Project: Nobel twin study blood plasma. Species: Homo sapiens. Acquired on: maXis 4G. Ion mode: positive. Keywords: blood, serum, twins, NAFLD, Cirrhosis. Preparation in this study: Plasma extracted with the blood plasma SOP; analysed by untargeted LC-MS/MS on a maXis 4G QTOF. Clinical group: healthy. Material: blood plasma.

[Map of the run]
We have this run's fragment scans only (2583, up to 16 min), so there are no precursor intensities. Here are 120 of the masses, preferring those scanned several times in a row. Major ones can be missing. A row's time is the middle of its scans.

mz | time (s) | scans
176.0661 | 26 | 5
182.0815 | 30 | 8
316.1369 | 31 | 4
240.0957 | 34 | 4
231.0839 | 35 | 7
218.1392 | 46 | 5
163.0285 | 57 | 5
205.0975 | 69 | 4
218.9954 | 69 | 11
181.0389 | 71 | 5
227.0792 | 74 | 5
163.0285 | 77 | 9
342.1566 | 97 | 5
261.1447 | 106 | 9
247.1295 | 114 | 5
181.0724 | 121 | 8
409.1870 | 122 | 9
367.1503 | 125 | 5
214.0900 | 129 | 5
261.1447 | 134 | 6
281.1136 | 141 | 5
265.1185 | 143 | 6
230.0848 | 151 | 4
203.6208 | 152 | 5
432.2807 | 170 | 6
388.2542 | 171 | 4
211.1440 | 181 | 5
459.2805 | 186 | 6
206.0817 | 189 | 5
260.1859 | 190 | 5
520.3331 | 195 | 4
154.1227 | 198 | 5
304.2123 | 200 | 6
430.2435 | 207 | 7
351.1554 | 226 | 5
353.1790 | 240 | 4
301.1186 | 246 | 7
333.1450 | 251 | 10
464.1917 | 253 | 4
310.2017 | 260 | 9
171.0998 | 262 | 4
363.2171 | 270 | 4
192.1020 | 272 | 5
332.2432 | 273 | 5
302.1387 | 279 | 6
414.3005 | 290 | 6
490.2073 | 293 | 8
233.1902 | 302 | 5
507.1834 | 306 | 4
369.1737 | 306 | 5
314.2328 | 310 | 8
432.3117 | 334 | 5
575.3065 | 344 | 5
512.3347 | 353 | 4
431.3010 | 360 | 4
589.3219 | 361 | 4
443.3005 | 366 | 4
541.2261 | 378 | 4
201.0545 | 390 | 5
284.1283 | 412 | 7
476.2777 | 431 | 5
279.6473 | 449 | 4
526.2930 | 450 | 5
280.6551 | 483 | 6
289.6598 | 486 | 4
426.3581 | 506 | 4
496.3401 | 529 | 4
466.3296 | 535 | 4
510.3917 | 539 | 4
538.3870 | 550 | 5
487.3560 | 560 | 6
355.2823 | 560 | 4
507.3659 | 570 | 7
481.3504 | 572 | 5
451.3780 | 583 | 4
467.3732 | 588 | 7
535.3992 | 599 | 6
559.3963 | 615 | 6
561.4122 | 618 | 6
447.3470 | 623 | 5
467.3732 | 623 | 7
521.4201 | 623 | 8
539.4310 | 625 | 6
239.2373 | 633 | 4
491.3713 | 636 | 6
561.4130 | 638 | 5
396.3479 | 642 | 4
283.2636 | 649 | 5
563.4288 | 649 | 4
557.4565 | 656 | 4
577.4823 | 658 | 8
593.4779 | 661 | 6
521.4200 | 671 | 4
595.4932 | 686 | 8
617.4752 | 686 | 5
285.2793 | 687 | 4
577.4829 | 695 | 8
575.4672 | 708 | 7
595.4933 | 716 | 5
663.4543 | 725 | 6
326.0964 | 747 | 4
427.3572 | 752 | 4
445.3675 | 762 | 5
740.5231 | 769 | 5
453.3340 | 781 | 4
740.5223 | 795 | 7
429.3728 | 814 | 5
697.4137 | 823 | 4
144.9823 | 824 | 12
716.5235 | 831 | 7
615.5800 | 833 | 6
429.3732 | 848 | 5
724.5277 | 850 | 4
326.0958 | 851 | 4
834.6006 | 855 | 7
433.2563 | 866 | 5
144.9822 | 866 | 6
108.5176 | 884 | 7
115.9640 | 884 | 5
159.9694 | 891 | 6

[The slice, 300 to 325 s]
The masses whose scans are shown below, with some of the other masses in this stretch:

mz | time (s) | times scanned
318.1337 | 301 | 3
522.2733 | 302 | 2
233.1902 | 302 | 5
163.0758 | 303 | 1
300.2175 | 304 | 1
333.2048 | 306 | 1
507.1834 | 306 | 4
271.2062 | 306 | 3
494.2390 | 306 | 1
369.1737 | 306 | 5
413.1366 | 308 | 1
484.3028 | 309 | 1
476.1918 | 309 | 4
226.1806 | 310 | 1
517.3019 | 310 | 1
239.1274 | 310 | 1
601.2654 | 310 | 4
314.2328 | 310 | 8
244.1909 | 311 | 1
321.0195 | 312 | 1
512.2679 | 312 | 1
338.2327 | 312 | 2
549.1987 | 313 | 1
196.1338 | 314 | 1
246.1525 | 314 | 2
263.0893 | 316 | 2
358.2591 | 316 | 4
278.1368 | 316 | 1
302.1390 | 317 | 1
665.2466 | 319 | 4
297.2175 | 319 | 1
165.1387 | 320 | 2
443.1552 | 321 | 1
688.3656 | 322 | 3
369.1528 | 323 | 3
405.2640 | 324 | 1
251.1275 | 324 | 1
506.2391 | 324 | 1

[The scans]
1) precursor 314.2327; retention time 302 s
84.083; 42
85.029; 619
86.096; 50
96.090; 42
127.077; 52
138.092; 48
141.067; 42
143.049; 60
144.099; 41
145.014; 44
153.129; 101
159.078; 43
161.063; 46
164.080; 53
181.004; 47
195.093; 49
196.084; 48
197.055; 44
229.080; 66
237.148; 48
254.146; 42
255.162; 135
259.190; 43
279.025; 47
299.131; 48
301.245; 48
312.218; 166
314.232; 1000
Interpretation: Composition C17H32NO4+; not identified further. Confidence 0.96. Likely class: Fatty Acyls.
Peaks:
85.029 C4H5O2+
86.096 C5H12N+
138.092 C8H12NO+ (C9H20O3 lost)
143.049 C10H7O+
259.190 C14H27O4+ (C3H5N lost)
314.232 C17H32NO4+ (precursor)

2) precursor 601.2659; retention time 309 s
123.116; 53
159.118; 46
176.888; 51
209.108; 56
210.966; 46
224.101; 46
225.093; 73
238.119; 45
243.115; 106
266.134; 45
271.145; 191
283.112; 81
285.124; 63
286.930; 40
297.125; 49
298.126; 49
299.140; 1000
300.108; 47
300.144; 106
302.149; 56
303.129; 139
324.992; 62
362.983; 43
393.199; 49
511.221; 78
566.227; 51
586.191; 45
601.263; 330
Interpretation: C33H37N4O7+; most likely C33H36N4O7 as [M+H]+. No structure assigned. Confidence 0.91. Likely class: Tetrapyrroles and derivatives.
Peaks:
123.116 C9H15+
159.118 C12H15+
209.108 C14H13N2+
238.119 C11H16N3O3+
271.145 C16H19N2O2+
283.112 C21H15O+
285.124 C16H17N2O3+
299.140 C17H19N2O3+
300.108 C13H18NO7+
303.129 C11H19N4O6+
511.221 C26H31N4O7+ (C7H6 lost)
566.227 C33H32N3O6+ (H2O + NH3 lost)
601.263 C33H37N4O7+ (precursor)
Chance of each structure for C33H36N4O7 [M+H]+:
C=CC1=C(C)C(=Cc2[nH]c(Cc3[nH]c(C=C4NC(=O)C(C)=C4C=C)c(C)c3CCC(=O)O)c(CCC(=O)O)c2C)[NH+]([O-])C1=O (0.08)
C=CC1=C(C)C(=Cc2[nH]c(Cc3[nH]c(C4OC45NC(=O)C(C)=C5C=C)c(C)c3CCC(=O)O)c(CCC(=O)O)c2C)NC1=O (0.05)
C=CC1=C(C)C(=Cc2[nH]c(Cc3[nH]c(C=C4NC(=O)C(C)=C4C4CO4)c(C)c3CCC(=O)O)c(CCC(=O)O)c2C)NC1=O (in silico) (0.05)
C=CC1=C(C)C(=O)NC1=Cc1[nH]c(Cc2[nH]c(C=C3NC(=O)C(C4CO4)=C3C)c(C)c2CCC(=O)O)c(CCC(=O)O)c1C (in silico) (0.03)
not listed (0.79)

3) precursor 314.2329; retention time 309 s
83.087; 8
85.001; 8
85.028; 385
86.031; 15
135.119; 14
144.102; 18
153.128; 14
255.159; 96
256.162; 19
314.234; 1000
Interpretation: [M+H]+ of CAR 10:1, C17H31NO4 (rule-based lipid annotation).
Peaks:
85.028 C4H5O2+
144.102 C7H14NO2+ (C10H18O2 lost)
255.159 C14H23O4+ (C3H9N lost)
314.234 C17H32NO4+ (precursor)

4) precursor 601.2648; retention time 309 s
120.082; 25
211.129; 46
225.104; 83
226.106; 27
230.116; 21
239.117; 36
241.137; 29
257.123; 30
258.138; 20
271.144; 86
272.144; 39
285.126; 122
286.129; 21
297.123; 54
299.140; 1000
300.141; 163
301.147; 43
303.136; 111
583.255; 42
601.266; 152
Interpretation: C33H37N4O7+; most likely C33H36N4O7 as [M+H]+. No structure assigned. Confidence 0.90. Likely class: Tetrapyrroles and derivatives.
Peaks:
211.129 C7H19N2O5+
271.144 C16H19N2O2+
285.126 C19H15N3+•
297.123 C17H17N2O3+
299.140 C17H19N2O3+
303.136 C19H17N3O+•
583.255 C33H35N4O6+ (H2O lost)
601.266 C33H37N4O7+ (precursor)

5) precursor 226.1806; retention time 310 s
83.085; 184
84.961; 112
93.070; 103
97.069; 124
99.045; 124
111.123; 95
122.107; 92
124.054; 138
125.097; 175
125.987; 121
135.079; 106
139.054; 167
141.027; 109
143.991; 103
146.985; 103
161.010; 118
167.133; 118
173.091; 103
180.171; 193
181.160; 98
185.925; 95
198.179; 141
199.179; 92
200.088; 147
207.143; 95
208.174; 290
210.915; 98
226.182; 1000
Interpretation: Precursor loses CH3NO to 181.160. Fragments with one fitting formula: 93.070 C7H9+, 83.085 C6H11+.

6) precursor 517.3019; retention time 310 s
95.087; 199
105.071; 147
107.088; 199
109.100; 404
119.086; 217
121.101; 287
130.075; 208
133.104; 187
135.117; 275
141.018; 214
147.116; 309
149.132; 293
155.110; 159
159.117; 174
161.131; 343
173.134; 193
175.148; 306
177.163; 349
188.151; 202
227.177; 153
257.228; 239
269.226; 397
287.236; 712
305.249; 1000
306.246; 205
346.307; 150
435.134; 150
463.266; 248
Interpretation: Composition C26H45O10+; not identified further. This scan alone may not settle the call.

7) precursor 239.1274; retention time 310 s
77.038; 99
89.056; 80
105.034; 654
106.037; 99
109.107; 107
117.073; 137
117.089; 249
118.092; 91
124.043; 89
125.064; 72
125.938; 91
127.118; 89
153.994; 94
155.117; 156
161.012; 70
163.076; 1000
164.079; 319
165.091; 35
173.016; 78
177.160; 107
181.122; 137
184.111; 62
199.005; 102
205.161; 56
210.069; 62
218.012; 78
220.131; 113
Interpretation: C13H19O4+; most likely C13H18O4 as [M+H]+. No structure assigned. Confidence 0.80. Likely class: Benzene and substituted derivatives.
Peaks:
77.038 C6H5+ (C7H14O4 lost)
105.034 C7H5O+ (C6H14O3 lost)
163.076 C10H11O2+ (C3H8O2 lost)
181.122 C11H17O2+ (C2H2O2 lost)
Chance of each structure for C13H18O4 [M+H]+:
1-(2-hydroxypropoxy)propan-2-yl benzoate, CC(O)COCC(C)OC(=O)c1ccccc1 (0.29)
1-(1-hydroxypropan-2-yloxy)propan-2-yl benzoate, CC(CO)OCC(C)OC(=O)c1ccccc1 (0.07)
not listed (0.64)

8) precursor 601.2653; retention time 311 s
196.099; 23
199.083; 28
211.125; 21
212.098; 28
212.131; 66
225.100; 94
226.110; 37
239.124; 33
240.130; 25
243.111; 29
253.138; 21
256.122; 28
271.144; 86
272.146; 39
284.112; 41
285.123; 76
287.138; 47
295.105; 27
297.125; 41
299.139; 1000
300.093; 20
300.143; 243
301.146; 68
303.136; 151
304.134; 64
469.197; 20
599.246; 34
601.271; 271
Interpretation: C33H37N4O7+; most likely C33H36N4O7 as [M+H]+. No structure assigned. Confidence 0.89. Likely class: Tetrapyrroles and derivatives.
Peaks:
271.144 C16H19N2O2+
284.112 C13H18NO6+
285.123 C16H17N2O3+
297.125 C17H17N2O3+
299.139 C17H19N2O3+
303.136 C19H17N3O+•
304.134 C20H18NO2+
601.271 C33H37N4O7+ (precursor)

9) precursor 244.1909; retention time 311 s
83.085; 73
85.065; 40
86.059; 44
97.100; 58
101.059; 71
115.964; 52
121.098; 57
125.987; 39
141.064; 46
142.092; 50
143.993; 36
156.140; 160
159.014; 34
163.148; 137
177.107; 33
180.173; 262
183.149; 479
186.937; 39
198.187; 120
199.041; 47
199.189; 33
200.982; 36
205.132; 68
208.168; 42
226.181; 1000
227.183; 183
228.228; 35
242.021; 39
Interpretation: Likely N-Undecanoylglycine, CCCCCCCCCCC(=O)NCC(=O)O or a close isomer (C13H25NO3, [M+H]+).

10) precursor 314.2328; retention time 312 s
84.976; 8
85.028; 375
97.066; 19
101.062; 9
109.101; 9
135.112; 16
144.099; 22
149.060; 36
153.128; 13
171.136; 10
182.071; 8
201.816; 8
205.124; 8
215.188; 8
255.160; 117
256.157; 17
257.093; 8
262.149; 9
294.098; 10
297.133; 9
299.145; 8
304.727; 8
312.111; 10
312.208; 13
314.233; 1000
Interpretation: Composition C17H32NO4+; not identified further. Confidence 1.00. Likely class: Fatty Acyls.
Peaks:
85.028 C4H5O2+
97.066 C6H9O+
149.060 C9H9O2+
255.160 C14H23O4+ (C3H9N lost)
314.233 C17H32NO4+ (precursor)

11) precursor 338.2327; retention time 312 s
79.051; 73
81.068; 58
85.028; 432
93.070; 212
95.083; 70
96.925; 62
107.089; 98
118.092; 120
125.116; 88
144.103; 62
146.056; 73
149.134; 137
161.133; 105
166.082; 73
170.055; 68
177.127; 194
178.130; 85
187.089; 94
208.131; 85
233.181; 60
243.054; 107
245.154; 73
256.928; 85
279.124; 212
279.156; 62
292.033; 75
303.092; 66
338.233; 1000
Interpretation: Composition C19H32NO4+; not identified further.

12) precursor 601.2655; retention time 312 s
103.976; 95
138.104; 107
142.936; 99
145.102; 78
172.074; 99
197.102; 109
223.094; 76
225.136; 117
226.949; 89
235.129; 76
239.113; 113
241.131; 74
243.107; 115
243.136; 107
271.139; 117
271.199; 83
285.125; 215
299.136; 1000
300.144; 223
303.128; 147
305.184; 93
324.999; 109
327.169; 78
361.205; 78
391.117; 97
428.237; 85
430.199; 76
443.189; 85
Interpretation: C33H37N4O7+; most likely C33H36N4O7 as [M+H]+. No structure assigned. Confidence 0.85. Likely class: Tetrapyrroles and derivatives. This scan alone may not settle the call.
Peaks:
145.102 C11H13+
197.102 C7H17O6+
225.136 C12H19NO3+•
235.129 C9H19N2O5+
239.113 C9H19O7+
243.136 C14H17N3O+•
299.136 C12H19N4O5+
300.144 C14H22NO6+
327.169 C19H23N2O3+
428.237 C32H30N+ (CH7N3O7 lost)
Chance of each structure for C33H36N4O7 [M+H]+:
C=CC1=C(C)C(=Cc2[nH]c(Cc3[nH]c(C=C4NC(=O)C(C)=C4C=C)c(C)c3CCC(=O)O)c(CCC(=O)O)c2C)[NH+]([O-])C1=O (0.07)
C=CC1=C(C)C(=Cc2[nH]c(Cc3[nH]c(C4OC45NC(=O)C(C)=C5C=C)c(C)c3CCC(=O)O)c(CCC(=O)O)c2C)NC1=O (0.04)
C=CC1=C(C)C(=Cc2[nH]c(Cc3[nH]c(C=C4NC(=O)C(C)=C4C4CO4)c(C)c3CCC(=O)O)c(CCC(=O)O)c2C)NC1=O (in silico) (0.04)
not listed (0.85)

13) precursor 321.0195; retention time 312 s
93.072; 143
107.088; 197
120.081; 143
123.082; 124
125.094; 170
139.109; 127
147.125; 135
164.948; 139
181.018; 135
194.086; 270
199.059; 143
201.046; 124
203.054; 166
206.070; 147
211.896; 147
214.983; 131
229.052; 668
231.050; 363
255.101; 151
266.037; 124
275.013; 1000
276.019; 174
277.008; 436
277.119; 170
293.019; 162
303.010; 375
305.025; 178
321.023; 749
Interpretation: Precursor loses H2O to 303.010. Fragments with one fitting formula: 120.081 C8H10N+.

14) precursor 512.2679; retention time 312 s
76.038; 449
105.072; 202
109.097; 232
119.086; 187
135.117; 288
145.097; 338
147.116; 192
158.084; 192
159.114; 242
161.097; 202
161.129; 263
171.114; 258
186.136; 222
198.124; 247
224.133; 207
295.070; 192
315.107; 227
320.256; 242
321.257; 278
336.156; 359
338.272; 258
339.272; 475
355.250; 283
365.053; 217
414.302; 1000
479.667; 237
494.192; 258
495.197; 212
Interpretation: Best ion formula, uncertain: C26H42NO7S+.

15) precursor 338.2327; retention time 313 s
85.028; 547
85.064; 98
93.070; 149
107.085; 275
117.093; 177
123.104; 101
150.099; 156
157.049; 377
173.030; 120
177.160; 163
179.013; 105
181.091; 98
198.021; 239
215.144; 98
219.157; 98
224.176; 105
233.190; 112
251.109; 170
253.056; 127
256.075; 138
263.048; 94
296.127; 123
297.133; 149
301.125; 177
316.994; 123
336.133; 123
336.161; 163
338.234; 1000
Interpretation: Best ion formula, uncertain: C19H32NO4+.

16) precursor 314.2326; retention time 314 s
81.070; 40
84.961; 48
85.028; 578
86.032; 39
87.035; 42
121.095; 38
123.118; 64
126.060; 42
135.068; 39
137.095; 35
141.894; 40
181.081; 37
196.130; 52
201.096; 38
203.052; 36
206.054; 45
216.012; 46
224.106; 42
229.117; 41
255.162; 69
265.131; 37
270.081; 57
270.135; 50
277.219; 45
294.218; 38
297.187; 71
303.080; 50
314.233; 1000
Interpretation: Best ion formula, uncertain: C17H32NO4+. Confidence 0.87.
Peaks:
81.070 C6H9+
85.028 C4H5O2+
314.233 C17H32NO4+ (precursor)

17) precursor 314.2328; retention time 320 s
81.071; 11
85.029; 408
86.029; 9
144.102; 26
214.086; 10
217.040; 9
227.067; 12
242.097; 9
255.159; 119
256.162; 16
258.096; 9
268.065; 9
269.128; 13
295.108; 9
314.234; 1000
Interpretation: [M+H]+ of CAR 10:1, C17H31NO4 (rule-based lipid annotation).
Peaks:
85.029 C4H5O2+
144.102 C7H14NO2+ (C10H18O2 lost)
255.159 C14H23O4+ (C3H9N lost)
314.234 C17H32NO4+ (precursor)

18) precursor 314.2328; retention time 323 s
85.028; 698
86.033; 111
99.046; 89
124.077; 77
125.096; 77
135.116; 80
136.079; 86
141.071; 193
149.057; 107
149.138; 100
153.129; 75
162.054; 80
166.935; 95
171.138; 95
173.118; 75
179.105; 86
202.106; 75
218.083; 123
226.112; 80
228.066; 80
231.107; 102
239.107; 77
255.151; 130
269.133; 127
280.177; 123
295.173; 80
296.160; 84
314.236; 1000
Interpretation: Fragments with one fitting formula: 173.118 C9H17O3+, 125.096 C8H13O+, 85.028 C4H5O2+.

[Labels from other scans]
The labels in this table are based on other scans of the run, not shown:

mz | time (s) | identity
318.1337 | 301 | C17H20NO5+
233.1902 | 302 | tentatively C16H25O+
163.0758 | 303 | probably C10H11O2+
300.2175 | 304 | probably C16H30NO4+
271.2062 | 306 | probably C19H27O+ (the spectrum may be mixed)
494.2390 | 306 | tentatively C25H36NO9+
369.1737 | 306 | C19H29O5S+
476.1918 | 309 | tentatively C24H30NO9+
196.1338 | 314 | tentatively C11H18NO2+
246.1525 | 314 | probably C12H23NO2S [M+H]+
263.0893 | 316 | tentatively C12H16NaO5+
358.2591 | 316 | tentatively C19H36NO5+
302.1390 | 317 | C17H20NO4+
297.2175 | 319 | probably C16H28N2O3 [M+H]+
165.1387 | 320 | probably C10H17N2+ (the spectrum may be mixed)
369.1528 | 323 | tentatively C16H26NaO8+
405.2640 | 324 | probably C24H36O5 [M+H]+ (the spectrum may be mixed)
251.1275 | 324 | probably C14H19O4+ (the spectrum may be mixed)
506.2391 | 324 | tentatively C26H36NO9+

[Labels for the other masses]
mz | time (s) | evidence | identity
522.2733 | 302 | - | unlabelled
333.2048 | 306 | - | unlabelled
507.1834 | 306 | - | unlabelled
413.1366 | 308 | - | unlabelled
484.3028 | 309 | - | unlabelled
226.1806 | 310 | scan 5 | unlabelled
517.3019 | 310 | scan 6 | probably C26H45O10+
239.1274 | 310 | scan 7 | probably C13H18O4 [M+H]+
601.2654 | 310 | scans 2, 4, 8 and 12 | probably C33H36N4O7 [M+H]+
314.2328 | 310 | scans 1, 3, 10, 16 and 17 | CAR 10:1, C17H31NO4 [M+H]+
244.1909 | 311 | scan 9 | likely N-Undecanoylglycine or an isomer, C13H25NO3 [M+H]+
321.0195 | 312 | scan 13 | unlabelled
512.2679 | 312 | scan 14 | tentatively C26H42NO7S+
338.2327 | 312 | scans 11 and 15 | probably C19H32NO4+
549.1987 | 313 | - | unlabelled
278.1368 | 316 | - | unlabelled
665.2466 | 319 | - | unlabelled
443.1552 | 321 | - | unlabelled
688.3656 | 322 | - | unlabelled